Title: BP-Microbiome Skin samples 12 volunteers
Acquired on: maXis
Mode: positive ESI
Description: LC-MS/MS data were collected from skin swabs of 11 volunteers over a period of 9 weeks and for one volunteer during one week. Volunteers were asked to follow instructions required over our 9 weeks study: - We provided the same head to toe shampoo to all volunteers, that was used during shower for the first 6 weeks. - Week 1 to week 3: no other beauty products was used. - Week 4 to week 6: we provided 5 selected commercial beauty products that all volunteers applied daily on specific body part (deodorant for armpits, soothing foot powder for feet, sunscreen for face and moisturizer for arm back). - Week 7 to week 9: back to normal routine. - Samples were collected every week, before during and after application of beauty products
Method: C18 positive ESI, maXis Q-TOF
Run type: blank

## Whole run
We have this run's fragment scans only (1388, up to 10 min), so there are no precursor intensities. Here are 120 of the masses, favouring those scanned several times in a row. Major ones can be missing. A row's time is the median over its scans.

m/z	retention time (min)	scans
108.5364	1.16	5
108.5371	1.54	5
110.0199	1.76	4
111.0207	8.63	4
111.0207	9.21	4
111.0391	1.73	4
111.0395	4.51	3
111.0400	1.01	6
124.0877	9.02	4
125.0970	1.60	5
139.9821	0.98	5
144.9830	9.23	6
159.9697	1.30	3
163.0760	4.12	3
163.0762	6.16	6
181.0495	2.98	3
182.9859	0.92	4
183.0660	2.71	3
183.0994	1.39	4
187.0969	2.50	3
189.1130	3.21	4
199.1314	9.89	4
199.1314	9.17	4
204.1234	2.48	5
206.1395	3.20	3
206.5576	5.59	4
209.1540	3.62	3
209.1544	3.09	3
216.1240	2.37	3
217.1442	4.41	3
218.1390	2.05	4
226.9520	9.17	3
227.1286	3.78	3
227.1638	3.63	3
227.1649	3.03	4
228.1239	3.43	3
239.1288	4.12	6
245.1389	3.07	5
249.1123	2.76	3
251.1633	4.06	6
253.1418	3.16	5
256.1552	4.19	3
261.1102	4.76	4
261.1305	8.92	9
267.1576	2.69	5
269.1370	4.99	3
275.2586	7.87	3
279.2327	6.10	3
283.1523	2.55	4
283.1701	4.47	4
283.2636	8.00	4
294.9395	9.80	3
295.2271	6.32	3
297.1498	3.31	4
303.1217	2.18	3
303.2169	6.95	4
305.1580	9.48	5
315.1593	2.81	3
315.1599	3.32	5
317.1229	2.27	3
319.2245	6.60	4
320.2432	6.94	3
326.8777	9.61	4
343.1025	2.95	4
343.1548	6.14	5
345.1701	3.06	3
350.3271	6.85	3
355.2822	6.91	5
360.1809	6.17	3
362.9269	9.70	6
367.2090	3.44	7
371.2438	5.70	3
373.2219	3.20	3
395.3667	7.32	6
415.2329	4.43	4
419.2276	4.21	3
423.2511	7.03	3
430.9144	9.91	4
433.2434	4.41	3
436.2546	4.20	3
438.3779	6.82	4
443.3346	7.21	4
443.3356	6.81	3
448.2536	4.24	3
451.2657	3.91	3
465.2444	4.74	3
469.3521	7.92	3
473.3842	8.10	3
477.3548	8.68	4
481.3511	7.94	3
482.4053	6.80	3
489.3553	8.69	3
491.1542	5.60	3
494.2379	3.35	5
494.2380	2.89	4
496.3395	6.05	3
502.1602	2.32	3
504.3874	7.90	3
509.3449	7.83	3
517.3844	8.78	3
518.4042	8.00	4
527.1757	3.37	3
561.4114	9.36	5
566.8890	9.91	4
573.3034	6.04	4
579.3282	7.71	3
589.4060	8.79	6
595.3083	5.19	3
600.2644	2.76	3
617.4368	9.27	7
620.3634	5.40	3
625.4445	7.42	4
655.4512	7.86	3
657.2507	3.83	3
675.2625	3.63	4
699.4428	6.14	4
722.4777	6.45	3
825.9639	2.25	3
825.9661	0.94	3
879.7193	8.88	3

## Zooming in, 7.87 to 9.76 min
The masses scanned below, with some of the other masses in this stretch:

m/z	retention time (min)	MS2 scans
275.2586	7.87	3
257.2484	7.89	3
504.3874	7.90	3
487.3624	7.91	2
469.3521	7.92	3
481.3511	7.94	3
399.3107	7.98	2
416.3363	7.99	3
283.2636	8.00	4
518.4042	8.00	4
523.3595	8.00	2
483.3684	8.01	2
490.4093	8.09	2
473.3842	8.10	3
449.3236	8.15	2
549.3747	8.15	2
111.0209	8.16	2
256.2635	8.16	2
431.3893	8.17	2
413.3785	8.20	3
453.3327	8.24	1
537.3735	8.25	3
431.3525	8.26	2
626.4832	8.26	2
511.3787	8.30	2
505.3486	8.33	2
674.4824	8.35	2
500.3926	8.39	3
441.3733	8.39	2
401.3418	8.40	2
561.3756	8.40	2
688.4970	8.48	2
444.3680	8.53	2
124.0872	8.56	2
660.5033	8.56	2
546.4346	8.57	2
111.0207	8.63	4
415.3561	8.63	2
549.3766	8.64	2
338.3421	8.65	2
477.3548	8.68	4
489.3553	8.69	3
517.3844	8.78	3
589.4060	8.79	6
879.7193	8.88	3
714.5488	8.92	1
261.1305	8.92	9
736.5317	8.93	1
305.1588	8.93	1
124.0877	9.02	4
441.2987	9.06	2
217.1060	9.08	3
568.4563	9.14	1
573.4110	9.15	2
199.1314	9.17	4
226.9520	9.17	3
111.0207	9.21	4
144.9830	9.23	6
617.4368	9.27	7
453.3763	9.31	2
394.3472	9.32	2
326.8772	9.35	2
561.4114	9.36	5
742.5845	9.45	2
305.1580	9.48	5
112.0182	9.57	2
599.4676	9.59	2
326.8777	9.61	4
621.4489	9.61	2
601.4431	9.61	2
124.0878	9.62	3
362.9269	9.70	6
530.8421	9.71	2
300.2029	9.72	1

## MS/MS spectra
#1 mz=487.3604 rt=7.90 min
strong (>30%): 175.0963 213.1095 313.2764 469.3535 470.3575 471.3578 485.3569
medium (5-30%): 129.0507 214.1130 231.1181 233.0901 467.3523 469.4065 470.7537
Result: Mass differences fit HF to 467.3523.

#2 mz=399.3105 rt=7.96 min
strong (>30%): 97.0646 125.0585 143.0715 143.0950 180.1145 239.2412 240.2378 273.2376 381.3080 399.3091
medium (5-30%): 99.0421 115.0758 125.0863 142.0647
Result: Best ion formula, uncertain: C23H43O5+. Some main peaks are unassigned, so the spectrum may be mixed.

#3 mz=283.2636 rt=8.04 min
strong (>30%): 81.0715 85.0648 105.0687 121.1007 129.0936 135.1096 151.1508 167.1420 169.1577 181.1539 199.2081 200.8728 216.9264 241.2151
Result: Best ion formula, uncertain: C18H35O2+. Some main peaks are unassigned, so the spectrum may be mixed.

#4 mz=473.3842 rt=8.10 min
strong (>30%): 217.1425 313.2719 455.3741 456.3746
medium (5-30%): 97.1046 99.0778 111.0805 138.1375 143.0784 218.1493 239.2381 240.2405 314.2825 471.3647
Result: Mass differences fit H2O to 455.3741.

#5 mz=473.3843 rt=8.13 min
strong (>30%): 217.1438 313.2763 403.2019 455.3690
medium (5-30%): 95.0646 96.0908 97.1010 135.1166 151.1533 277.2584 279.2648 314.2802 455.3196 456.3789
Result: Small ions: 135.1166 C10H15+, 97.1010 C7H13+.

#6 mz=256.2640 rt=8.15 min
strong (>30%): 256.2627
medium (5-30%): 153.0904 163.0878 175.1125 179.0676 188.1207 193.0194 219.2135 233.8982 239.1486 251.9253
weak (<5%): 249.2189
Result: Best ion formula, uncertain: C16H34NO+. A better scan would help confirm this.

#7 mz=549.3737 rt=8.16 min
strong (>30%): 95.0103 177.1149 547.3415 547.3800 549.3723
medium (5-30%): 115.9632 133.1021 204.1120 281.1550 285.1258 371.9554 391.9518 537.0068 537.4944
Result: Small ions: 133.1021 C10H13+.

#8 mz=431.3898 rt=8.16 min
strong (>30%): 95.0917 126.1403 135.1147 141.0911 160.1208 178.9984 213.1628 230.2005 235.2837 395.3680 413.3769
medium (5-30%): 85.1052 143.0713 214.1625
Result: Best ion formula, uncertain: C29H51O2+. Some main peaks are unassigned, so the spectrum may be mixed.

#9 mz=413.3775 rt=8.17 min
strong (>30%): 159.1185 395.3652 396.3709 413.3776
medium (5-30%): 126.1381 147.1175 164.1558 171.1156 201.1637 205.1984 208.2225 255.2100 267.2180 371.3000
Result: Ion formula C29H49O+; adduct and structure open. Estimated probability 0.99.
Assigned peaks: 147.1175 C11H15+; 171.1156 C13H15+; 201.1637 C15H21+; 255.2100 C19H27+; 395.3652 C29H47+ loss of H2O; 413.3776 C29H49O+ (precursor)
Chance of each structure for C29H48O [M+H]+: 0.07 24-Methylenelophenol, C=C(CCC(C)C1CCC2C3=CCC4C(C)C(O)CCC4(C)C3CCC21C)C(C)C; 0.05 4,4-dimethyl-8,14-cholestadien-3beta-ol, CC(C)CCCC(C)C1CC=C2C3=C(CCC21C)C1(C)CCC(O)C(C)(C)C1CC3; 0.04 CC(C)=CCCC(C)C1CCC2C3=C(CCC21C)C1(C)CC(C)(C)C(O)CC1CC3; 0.84 other

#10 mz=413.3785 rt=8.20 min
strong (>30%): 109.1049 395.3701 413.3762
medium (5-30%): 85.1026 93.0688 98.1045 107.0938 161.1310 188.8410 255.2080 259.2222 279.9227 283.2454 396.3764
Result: Best ion formula, uncertain: C29H49O+.

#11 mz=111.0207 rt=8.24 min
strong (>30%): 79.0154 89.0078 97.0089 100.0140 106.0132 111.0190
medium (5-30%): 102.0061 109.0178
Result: Best ion formula, uncertain: C2H8O3P+. A better scan would help confirm this. Some main peaks are unassigned, so the spectrum may be mixed.

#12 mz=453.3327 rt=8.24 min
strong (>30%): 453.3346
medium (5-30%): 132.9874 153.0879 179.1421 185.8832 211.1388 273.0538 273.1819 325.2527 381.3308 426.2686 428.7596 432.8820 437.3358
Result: Ion formula C28H46NaO3+; adduct and structure open. Another ion of the same compound would help confirm this.

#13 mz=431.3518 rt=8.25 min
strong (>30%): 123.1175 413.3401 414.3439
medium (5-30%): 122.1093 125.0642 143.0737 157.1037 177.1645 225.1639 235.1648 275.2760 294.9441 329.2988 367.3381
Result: Ion formula C28H47O3+; adduct and structure open.

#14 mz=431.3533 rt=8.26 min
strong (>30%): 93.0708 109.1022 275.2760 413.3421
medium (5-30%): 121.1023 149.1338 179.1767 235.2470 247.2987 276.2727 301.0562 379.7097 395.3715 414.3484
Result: Ion formula C28H47O3+; adduct and structure open.

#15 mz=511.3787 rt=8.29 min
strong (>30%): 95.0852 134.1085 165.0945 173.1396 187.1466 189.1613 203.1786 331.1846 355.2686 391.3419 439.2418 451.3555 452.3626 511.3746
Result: Best ion formula, uncertain: C33H51O4+. A better scan would help confirm this. Some main peaks are unassigned, so the spectrum may be mixed.

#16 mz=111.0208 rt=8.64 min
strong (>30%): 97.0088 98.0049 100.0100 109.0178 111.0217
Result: Best ion formula, uncertain: C2H8O3P+. A better scan would help confirm this. Some main peaks are unassigned, so the spectrum may be mixed.

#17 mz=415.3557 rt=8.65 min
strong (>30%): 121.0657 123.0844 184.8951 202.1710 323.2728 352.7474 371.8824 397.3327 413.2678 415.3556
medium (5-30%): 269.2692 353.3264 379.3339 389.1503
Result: Mass differences fit 2 H2O to 379.3339. Small ions: 121.0657 C8H9O+.

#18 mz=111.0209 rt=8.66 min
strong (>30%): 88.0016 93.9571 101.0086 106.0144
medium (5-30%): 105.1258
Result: Best ion formula, uncertain: C2H8O3P+. A better scan would help confirm this. Some main peaks are unassigned, so the spectrum may be mixed.

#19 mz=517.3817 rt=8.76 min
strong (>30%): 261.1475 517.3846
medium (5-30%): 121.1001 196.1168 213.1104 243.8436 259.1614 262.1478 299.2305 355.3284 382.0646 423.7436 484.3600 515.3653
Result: Mass differences fit C6H10O5 to 355.3284.

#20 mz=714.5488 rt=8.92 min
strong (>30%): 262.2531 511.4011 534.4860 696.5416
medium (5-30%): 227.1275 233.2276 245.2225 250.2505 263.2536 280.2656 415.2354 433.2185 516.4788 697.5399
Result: Likely the lipid HexCer 34:2;O3 (C40H75NO9, [M+H]+). Estimated probability 0.74.
Assigned peaks: 227.1275 C12H19O4+; 233.2276 C17H29+; 250.2505 C17H32N+; 262.2531 C18H32N+; 280.2656 C18H34NO+; 415.2354 C21H35O8+; 511.4011 C30H55O6+; 516.4788 C34H62NO2+; 534.4860 C34H64NO3+; 696.5416 C40H74NO8+ loss of H2O

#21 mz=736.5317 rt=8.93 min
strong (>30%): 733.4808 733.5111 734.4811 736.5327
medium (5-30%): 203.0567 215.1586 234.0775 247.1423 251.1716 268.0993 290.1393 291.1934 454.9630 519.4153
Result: Comes out with scan 20, and the two masses fit one molecule, C40H75NO9, as [M+H]+ there and [M+Na]+ here. That would make the ion C40H75NNaO9+.

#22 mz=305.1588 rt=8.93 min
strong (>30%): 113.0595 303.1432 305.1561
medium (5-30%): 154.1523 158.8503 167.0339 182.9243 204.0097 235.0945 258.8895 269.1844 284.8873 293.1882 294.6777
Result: No confident match or formula.

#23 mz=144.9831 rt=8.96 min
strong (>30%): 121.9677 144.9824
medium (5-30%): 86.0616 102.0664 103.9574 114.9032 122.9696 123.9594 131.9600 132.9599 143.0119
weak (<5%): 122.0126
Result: Best ion formula, uncertain: C5H2N2NaS+. A better scan would help confirm this. Some main peaks are unassigned, so the spectrum may be mixed.

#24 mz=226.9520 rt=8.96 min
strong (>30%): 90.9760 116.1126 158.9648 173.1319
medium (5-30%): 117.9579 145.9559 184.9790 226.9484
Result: Likely salt cluster ion. A better scan would help confirm this. Estimated probability 0.78.

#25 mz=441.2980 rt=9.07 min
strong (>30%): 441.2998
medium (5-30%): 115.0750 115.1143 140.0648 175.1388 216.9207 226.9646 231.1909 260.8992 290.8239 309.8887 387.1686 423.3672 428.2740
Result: Best ion formula, uncertain: C26H42NaO4+. Another ion of the same compound would help confirm this. Some main peaks are unassigned, so the spectrum may be mixed.

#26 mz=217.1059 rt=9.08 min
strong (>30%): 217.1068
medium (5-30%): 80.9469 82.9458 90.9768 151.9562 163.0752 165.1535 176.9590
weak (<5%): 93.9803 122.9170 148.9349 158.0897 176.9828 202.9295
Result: Likely inorganic or metal-containing ion. A better scan would help confirm this. Estimated probability 0.78.

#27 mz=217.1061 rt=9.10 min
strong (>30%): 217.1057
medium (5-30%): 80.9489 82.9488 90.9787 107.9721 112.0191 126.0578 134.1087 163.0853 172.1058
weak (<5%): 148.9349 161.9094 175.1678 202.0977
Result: Likely inorganic or metal-containing ion. A better scan would help confirm this. Estimated probability 0.78.

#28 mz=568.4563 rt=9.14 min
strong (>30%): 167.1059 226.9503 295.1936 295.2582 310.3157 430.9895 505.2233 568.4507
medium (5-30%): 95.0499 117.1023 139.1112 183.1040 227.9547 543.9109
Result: Small ions: 117.1023 C5H13N2O+.

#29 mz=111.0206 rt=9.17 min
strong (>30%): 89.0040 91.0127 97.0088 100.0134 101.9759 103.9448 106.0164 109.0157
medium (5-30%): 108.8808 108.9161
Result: Best ion formula, uncertain: C2H8O3P+. A better scan would help confirm this. Some main peaks are unassigned, so the spectrum may be mixed.

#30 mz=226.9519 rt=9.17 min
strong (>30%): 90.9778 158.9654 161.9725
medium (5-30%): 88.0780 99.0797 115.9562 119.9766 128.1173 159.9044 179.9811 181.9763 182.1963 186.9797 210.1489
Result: Likely salt cluster ion. A better scan would help confirm this. Estimated probability 0.78.

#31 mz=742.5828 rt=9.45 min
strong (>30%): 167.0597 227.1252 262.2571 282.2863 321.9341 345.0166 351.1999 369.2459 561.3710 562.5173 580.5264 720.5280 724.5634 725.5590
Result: Best ion formula, uncertain: C42H80NO9+.

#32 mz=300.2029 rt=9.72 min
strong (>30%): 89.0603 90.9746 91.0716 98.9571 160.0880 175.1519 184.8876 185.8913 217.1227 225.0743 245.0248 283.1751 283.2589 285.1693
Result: Mass differences fit NH3 to 283.1751. Small ions: 89.0603 C4H9O2+. Possible markers: 89.0603 (polyethylene glycol unit).

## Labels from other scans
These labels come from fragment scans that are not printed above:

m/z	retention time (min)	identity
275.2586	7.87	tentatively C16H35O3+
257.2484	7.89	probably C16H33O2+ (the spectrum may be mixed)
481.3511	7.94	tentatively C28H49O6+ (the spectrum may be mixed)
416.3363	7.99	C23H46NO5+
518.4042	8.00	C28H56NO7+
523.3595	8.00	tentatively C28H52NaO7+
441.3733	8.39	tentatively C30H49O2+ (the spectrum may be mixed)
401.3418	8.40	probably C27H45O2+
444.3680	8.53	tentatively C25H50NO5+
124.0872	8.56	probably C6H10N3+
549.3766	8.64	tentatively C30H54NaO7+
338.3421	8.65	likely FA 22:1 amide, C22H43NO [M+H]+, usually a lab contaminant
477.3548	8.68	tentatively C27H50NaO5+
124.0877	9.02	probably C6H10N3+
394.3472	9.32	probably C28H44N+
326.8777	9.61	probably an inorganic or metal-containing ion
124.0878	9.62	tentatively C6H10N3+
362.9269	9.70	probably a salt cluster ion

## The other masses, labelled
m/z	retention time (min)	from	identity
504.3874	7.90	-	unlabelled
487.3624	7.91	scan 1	unlabelled
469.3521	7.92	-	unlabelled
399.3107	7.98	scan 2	tentatively C23H43O5+ (the spectrum may be mixed)
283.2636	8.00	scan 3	tentatively C18H35O2+ (the spectrum may be mixed)
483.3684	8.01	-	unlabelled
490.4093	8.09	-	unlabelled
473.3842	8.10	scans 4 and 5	unlabelled
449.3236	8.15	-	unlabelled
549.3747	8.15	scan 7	unlabelled
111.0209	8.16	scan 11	tentatively C2H8O3P+ (the spectrum may be mixed)
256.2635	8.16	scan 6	tentatively C16H34NO+
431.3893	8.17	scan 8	tentatively C29H51O2+ (the spectrum may be mixed)
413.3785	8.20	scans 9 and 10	C29H49O+
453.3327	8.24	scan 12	probably C28H46NaO3+
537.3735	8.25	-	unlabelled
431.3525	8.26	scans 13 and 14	probably C28H47O3+
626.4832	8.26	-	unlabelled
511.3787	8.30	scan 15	tentatively C33H51O4+ (the spectrum may be mixed)
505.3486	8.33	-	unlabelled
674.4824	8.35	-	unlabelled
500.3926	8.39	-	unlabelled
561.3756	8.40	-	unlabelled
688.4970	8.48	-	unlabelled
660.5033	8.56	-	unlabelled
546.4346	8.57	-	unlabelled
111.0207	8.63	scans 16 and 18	tentatively C2H8O3P+ (the spectrum may be mixed)
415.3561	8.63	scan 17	unlabelled
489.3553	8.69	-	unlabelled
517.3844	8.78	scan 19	unlabelled
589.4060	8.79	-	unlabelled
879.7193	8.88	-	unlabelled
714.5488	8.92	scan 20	likely HexCer 34:2;O3, C40H75NO9 [M+H]+
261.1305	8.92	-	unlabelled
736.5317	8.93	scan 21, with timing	probably [M+Na]+ of the molecule that gives 714.5488 (likely HexCer 34:2;O3)
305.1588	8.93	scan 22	unlabelled
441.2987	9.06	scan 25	tentatively C26H42NaO4+ (the spectrum may be mixed)
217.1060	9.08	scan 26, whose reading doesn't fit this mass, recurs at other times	unlabelled (perhaps background, or a peak's tail)
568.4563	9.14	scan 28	unlabelled
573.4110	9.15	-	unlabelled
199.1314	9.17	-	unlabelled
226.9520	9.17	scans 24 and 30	probably a salt cluster ion
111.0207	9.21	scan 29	tentatively C2H8O3P+ (the spectrum may be mixed)
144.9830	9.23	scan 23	tentatively C5H2N2NaS+ (the spectrum may be mixed)
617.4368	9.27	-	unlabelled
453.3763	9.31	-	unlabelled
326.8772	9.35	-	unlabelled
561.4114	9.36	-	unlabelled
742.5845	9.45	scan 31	tentatively C42H80NO9+
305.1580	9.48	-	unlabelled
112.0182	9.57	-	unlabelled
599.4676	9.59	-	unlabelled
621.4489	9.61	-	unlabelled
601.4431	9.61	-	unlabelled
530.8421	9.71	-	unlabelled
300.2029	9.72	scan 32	unlabelled

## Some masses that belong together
- At 8.92 min, 2 masses probably come from one molecule, likely HexCer 34:2;O3 (C40H75NO9): 714.5488 [M+H]+ and 736.5317 [M+Na]+.